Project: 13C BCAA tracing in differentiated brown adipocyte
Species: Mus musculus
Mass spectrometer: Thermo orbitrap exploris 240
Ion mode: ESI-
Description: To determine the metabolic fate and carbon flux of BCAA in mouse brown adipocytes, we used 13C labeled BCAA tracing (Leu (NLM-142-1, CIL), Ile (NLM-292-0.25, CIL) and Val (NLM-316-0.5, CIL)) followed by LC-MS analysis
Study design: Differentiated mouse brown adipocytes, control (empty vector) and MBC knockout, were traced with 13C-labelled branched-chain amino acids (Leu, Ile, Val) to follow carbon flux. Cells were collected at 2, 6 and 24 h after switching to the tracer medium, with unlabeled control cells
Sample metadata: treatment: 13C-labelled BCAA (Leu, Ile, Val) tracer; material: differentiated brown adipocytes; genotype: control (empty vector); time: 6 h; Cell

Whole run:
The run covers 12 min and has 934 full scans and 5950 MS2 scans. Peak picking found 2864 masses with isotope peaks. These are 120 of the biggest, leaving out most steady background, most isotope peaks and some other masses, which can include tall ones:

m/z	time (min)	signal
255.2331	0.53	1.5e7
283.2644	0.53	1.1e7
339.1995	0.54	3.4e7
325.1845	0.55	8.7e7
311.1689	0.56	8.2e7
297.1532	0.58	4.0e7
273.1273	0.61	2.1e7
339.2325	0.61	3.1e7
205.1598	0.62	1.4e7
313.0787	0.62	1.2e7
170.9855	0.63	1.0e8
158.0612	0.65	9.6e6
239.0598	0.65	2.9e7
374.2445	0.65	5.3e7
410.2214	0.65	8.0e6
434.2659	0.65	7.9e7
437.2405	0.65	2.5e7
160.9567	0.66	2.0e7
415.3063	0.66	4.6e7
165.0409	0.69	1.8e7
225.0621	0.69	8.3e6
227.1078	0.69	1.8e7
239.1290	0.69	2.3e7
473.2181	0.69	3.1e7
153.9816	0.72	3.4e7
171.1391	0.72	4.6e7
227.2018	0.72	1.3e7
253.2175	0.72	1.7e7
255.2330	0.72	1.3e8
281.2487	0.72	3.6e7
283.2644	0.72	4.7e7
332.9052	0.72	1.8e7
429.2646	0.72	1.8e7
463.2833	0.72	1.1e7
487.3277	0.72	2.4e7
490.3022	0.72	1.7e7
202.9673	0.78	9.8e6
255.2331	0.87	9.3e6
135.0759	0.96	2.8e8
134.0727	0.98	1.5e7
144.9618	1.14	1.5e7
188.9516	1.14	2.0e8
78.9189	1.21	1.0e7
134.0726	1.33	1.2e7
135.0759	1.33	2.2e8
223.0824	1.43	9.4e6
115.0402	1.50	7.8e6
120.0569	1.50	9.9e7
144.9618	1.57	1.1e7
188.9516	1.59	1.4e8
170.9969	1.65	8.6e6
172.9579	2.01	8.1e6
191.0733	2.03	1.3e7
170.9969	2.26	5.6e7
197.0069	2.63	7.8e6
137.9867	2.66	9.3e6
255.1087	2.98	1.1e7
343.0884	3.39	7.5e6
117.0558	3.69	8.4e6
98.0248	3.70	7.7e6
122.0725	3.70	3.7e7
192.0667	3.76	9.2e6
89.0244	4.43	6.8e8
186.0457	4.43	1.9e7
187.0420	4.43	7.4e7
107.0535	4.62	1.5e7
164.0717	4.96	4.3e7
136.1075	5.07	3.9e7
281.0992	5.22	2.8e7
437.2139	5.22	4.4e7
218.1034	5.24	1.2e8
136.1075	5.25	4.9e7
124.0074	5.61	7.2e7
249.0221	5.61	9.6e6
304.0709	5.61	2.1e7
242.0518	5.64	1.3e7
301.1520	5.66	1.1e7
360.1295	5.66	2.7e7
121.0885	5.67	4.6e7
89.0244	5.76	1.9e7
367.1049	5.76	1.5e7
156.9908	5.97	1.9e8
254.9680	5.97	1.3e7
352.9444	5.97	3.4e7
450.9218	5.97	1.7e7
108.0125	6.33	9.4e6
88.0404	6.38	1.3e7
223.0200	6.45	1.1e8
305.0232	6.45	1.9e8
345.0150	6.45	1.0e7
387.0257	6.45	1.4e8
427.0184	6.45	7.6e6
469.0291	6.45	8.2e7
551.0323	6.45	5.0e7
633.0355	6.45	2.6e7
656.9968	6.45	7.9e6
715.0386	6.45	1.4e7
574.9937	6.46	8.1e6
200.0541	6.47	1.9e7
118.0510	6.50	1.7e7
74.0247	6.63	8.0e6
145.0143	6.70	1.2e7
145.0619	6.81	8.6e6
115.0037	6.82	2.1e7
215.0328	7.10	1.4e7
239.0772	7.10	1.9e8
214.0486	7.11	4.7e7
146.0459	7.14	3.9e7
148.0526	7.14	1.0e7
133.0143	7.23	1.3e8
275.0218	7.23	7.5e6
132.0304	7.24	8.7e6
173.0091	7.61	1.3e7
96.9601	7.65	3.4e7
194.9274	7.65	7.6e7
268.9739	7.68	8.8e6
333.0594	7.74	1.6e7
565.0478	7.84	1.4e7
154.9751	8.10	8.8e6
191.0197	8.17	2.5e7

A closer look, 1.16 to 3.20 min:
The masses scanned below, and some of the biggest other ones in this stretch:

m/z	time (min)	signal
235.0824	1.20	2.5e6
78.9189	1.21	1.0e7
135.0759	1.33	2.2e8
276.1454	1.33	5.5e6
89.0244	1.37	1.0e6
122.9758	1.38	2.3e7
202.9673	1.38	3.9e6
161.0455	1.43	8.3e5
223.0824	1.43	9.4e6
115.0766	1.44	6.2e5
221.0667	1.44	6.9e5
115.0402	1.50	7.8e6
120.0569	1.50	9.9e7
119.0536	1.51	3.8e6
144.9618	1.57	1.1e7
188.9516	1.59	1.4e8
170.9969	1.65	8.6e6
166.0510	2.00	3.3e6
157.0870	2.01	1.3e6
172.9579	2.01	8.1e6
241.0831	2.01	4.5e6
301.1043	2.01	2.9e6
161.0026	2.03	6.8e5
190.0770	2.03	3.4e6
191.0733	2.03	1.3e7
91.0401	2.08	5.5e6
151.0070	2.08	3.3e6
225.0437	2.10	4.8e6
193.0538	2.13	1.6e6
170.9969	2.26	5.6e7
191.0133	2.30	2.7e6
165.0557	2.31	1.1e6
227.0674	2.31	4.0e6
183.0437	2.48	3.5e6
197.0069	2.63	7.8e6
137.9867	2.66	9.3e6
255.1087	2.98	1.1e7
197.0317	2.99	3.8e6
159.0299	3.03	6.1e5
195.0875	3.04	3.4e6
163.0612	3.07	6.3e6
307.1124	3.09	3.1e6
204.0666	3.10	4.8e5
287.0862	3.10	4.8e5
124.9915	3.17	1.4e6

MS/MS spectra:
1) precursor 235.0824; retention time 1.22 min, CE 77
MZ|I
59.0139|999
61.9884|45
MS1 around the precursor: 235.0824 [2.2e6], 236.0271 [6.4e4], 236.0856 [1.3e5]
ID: The ion is C9H15O7-.
Peaks:
  59.0139 = C2H3O2-

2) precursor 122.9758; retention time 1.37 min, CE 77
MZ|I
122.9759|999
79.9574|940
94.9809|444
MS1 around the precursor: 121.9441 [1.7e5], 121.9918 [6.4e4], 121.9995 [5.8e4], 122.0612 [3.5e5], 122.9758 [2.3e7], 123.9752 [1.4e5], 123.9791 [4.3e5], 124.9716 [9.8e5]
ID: Likely formula C2H4O4S ([M-H]-, ion C2H3O4S-).
Peaks:
  94.9809 = CH3O3S- (CO lost)
  122.9759 = C2H3O4S- precursor
Ranked candidates for C2H4O4S [M-H]-:
  Sulfoacetaldehyde, O=CCS(=O)(=O)O, p=0.48
  oxirane-2-sulfonic acid, O=S(=O)(O)C1CO1, p=0.04
  something else, p=0.48

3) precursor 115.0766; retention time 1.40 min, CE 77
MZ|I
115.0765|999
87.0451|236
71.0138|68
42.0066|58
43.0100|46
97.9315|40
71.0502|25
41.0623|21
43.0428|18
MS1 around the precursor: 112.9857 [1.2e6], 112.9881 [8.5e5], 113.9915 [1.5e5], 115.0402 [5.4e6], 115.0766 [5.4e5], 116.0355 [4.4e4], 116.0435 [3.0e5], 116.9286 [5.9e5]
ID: Likely formula C6H12O2 ([M-H]-, ion C6H11O2-).
Peaks:
  71.0138 = C3H3O2- (C3H8 lost)
  71.0502 = C4H7O- (C2H4O lost)
  87.0451 = C4H7O2- (C2H4 lost)
  115.0765 = C6H11O2- precursor
Ranked candidates for C6H12O2 [M-H]-:
  2,2-dimethylbutyric acid, CCC(C)(C)C(=O)O, p=0.44
  hexanoate, CCCCCC(=O)O, p=0.19
  2-ethylbutyric acid, CCC(CC)C(=O)O, p=0.10
  2-Methylvaleric Acid, CCCC(C)C(=O)O, p=0.04
  4-Methylvaleric acid, CC(C)CCC(=O)O, p=0.03
  something else, p=0.20

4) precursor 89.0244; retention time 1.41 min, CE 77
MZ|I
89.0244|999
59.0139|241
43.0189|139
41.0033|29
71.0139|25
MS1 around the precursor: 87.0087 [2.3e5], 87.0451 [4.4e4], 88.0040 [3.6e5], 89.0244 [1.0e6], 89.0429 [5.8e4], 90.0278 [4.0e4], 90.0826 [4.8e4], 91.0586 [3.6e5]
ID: The ion is C3H5O3-.
Peaks:
  41.0033 = C2HO- (CH4O2 lost)
  43.0189 = C2H3O- (CH2O2 lost)
  59.0139 = C2H3O2- (CH2O lost)
  71.0139 = C3H3O2- (H2O lost)
  89.0244 = C3H5O3- precursor

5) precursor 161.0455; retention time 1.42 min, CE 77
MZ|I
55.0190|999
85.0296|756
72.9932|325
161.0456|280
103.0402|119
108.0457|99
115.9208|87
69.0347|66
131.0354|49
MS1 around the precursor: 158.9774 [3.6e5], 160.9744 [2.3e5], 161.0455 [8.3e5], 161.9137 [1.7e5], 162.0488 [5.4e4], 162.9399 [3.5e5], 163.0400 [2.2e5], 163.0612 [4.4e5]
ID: The ion is C6H9O5-.
Peaks:
  55.0190 = C3H3O-
  69.0347 = C4H5O- (C2H4O4 lost)
  72.9932 = C2HO3- (C4H8O2 lost)
  85.0296 = C4H5O2- (C2H4O3 lost)
  103.0402 = C4H7O3- (C2H2O2 lost)
  131.0354 = C5H7O4- (CH2O lost)
  161.0456 = C6H9O5- precursor

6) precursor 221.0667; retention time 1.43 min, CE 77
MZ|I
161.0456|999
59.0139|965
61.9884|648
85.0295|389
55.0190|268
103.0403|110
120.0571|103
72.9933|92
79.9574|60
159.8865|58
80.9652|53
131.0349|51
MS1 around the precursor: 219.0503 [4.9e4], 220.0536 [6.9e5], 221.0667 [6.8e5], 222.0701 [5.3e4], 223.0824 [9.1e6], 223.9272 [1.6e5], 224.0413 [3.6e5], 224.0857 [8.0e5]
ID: The ion is C8H13O7-.
Peaks:
  55.0190 = C3H3O-
  59.0139 = C2H3O2-
  72.9933 = C2HO3-
  85.0295 = C4H5O2-
  103.0403 = C4H7O3-
  131.0349 = C5H7O4- (C3H6O3 lost)
  161.0456 = C6H9O5- (C2H4O2 lost)

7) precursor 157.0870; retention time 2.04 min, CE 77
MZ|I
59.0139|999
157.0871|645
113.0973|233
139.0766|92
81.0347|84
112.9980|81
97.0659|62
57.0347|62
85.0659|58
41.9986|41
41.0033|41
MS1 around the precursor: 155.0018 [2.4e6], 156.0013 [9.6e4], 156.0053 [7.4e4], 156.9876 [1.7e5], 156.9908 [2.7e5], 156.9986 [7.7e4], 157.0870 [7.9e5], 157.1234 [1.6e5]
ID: Likely formula C8H14O3 ([M-H]-, ion C8H13O3-).
Peaks:
  41.0033 = C2HO-
  57.0347 = C3H5O-
  59.0139 = C2H3O2- (C6H10O lost)
  81.0347 = C5H5O- (C3H8O2 lost)
  85.0659 = C5H9O- (C3H4O2 lost)
  97.0659 = C6H9O- (C2H4O2 lost)
  113.0973 = C7H13O- (CO2 lost)
  139.0766 = C8H11O2- (H2O lost)
  157.0871 = C8H13O3- precursor

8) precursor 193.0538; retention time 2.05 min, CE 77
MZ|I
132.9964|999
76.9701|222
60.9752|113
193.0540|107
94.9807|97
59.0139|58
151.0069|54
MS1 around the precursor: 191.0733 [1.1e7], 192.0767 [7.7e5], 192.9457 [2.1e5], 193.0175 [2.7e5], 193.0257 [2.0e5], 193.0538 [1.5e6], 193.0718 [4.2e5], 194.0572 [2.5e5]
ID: Best formula C7H14O4S as [M-H]-; not identified further.
Peaks:
  59.0139 = C2H3O2-
  60.9752 = CHOS-
  76.9701 = CHO2S-
  94.9807 = CH3O3S- (C6H10O lost)
  132.9964 = C4H5O3S- (C3H8O lost)
  151.0069 = C4H7O4S- (C3H6 lost)
  193.0540 = C7H13O4S- precursor

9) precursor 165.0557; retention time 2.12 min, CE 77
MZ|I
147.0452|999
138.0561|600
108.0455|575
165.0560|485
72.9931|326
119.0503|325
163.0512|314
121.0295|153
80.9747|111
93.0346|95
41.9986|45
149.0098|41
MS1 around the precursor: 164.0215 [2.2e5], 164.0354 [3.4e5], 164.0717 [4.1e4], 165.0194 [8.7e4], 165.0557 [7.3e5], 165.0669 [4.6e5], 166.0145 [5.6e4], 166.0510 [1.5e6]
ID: The ion is C9H9O3-.
Peaks:
  72.9931 = C2HO3- (C7H8 lost)
  93.0346 = C6H5O- (C3H4O2 lost)
  119.0503 = C8H7O- (CH2O2 lost)
  121.0295 = C7H5O2- (C2H4O lost)
  147.0452 = C9H7O2- (H2O lost)

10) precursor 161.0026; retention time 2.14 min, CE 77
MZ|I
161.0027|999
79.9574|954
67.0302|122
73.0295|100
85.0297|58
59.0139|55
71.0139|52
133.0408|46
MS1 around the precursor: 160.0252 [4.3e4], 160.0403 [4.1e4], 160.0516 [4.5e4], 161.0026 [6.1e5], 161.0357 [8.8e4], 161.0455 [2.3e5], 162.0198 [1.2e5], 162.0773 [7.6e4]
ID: The ion is C4H5N2O3S-.
Peaks:
  59.0139 = C2H3O2-
  67.0302 = C3H3N2- (CH2O3S lost)
  71.0139 = C3H3O2- (CH2N2OS lost)
  73.0295 = C3H5O2- (CN2OS lost)
  85.0297 = C4H5O2- (N2OS lost)
  161.0027 = C4H5N2O3S- precursor

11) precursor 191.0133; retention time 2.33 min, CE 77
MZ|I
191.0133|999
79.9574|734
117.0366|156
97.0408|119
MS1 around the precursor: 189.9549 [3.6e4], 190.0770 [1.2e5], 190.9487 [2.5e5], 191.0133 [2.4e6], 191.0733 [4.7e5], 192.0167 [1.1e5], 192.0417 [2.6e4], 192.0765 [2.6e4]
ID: Best ion formula, uncertain: C5H7N2O4S-.
Peaks:
  97.0408 = C4H5N2O- (CH2O3S lost)
  191.0133 = C5H7N2O4S- precursor

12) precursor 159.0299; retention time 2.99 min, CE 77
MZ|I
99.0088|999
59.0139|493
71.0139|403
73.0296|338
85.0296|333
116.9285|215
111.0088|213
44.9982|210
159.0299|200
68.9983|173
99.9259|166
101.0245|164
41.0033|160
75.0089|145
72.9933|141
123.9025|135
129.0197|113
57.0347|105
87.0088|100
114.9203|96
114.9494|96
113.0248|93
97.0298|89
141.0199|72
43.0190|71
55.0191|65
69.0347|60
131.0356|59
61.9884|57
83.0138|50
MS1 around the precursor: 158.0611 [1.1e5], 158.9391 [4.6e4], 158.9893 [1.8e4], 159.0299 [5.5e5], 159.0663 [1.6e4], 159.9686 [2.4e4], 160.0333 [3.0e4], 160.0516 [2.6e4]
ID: The ion is C6H7O5-.
Peaks:
  41.0033 = C2HO-
  43.0190 = C2H3O-
  44.9982 = CHO2-
  55.0191 = C3H3O-
  57.0347 = C3H5O-
  59.0139 = C2H3O2-
  68.9983 = C3HO2- (C3H6O3 lost)
  69.0347 = C4H5O- (C2H2O4 lost)
  71.0139 = C3H3O2- (C3H4O3 lost)
  72.9933 = C2HO3- (C4H6O2 lost)
  73.0296 = C3H5O2- (C3H2O3 lost)
  75.0089 = C2H3O3- (C4H4O2 lost)
  83.0138 = C4H3O2- (C2H4O3 lost)
  85.0296 = C4H5O2- (C2H2O3 lost)
  87.0088 = C3H3O3- (C3H4O2 lost)
  97.0298 = C5H5O2- (CH2O3 lost)
  99.0088 = C4H3O3- (C2H4O2 lost)
  101.0245 = C4H5O3- (C2H2O2 lost)
  111.0088 = C5H3O3- (CH4O2 lost)
  113.0248 = C5H5O3- (CH2O2 lost)
  129.0197 = C5H5O4- (CH2O lost)
  131.0356 = C5H7O4- (CO lost)
  141.0199 = C6H5O4- (H2O lost)
  159.0299 = C6H7O5- precursor

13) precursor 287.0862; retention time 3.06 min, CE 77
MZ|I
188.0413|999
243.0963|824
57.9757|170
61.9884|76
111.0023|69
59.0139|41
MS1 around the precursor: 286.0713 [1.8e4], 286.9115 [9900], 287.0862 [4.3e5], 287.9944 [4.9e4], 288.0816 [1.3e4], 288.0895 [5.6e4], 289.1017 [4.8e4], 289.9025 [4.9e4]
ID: Likely formula C15H16N2O2S ([M-H]-, ion C15H15N2O2S-).
Peaks:
  57.9757 = CNS-
  59.0139 = C2H3O2-
  111.0023 = C4H3N2S-
  188.0413 = C10H8N2S-•
  243.0963 = C14H15N2S- (CO2 lost)

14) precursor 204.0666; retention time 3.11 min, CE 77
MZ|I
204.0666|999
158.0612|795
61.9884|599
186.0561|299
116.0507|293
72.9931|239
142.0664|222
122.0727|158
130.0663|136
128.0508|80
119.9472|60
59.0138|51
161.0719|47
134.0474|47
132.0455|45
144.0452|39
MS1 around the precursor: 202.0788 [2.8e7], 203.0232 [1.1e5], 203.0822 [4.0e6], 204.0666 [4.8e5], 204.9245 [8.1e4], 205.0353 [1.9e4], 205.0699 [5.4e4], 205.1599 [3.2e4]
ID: Tentative: Indolelactic acid (C11H11NO3, [M-H]-), O=C(O)C(O)Cc1c[nH]c2ccccc12, or a close isomer.
Peaks:
  72.9931 = C2HO3-
  116.0507 = C8H6N- (C3H4O3 lost)
  128.0508 = C9H6N- (C2H4O3 lost)
  130.0663 = C9H8N- (C2H2O3 lost)
  132.0455 = C8H6NO- (C3H4O2 lost)
  142.0664 = C10H8N- (CH2O3 lost)
  144.0452 = C9H6NO- (C2H4O2 lost)
  158.0612 = C10H8NO- (CH2O2 lost)
  186.0561 = C11H8NO2- (H2O lost)
  204.0666 = C11H10NO3- precursor

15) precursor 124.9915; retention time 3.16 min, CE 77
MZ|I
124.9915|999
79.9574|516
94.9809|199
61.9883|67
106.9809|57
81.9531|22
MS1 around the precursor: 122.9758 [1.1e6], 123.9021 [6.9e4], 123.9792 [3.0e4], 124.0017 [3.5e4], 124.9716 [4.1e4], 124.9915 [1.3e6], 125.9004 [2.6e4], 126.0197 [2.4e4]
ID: The ion is C2H5O4S-.
Peaks:
  94.9809 = CH3O3S- (CH2O lost)
  106.9809 = C2H3O3S- (H2O lost)
  124.9915 = C2H5O4S- precursor

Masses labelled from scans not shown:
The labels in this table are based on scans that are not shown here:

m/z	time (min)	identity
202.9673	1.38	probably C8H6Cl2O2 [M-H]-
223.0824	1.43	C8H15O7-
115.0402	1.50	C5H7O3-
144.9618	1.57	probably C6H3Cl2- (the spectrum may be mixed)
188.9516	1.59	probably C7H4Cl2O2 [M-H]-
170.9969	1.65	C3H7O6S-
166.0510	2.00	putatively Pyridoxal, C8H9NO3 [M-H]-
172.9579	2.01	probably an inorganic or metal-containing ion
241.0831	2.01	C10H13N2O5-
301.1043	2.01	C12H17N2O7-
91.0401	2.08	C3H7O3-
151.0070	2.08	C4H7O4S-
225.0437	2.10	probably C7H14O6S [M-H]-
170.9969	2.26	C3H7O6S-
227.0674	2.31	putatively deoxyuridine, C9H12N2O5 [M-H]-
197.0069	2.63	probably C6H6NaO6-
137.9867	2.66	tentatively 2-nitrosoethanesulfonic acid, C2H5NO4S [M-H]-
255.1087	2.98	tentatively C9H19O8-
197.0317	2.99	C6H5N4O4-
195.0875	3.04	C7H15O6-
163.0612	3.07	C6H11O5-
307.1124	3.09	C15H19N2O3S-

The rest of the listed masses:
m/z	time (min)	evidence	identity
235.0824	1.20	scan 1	C9H15O7-
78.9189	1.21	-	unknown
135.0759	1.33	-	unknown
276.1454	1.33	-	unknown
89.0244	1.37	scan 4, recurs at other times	C3H5O3- (perhaps background, or a peak's tail)
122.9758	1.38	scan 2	probably C2H4O4S [M-H]-
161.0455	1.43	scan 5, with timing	C6H9O5-, probably an in-source fragment of the molecule that gives 221.0667 (C8H13O7-)
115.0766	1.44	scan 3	probably C6H12O2 [M-H]-
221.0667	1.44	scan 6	C8H13O7-
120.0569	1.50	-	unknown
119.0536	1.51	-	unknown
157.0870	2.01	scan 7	probably C8H14O3 [M-H]-
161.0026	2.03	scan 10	C4H5N2O3S-
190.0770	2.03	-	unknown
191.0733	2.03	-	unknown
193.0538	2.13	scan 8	probably C7H14O4S [M-H]-
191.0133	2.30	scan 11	tentatively C5H7N2O4S-
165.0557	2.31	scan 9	C9H9O3-
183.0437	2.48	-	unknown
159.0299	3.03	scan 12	C6H7O5-
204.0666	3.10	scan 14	tentatively Indolelactic acid or an isomer, C11H11NO3 [M-H]-
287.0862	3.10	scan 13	probably C15H16N2O2S [M-H]-
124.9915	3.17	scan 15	C2H5O4S-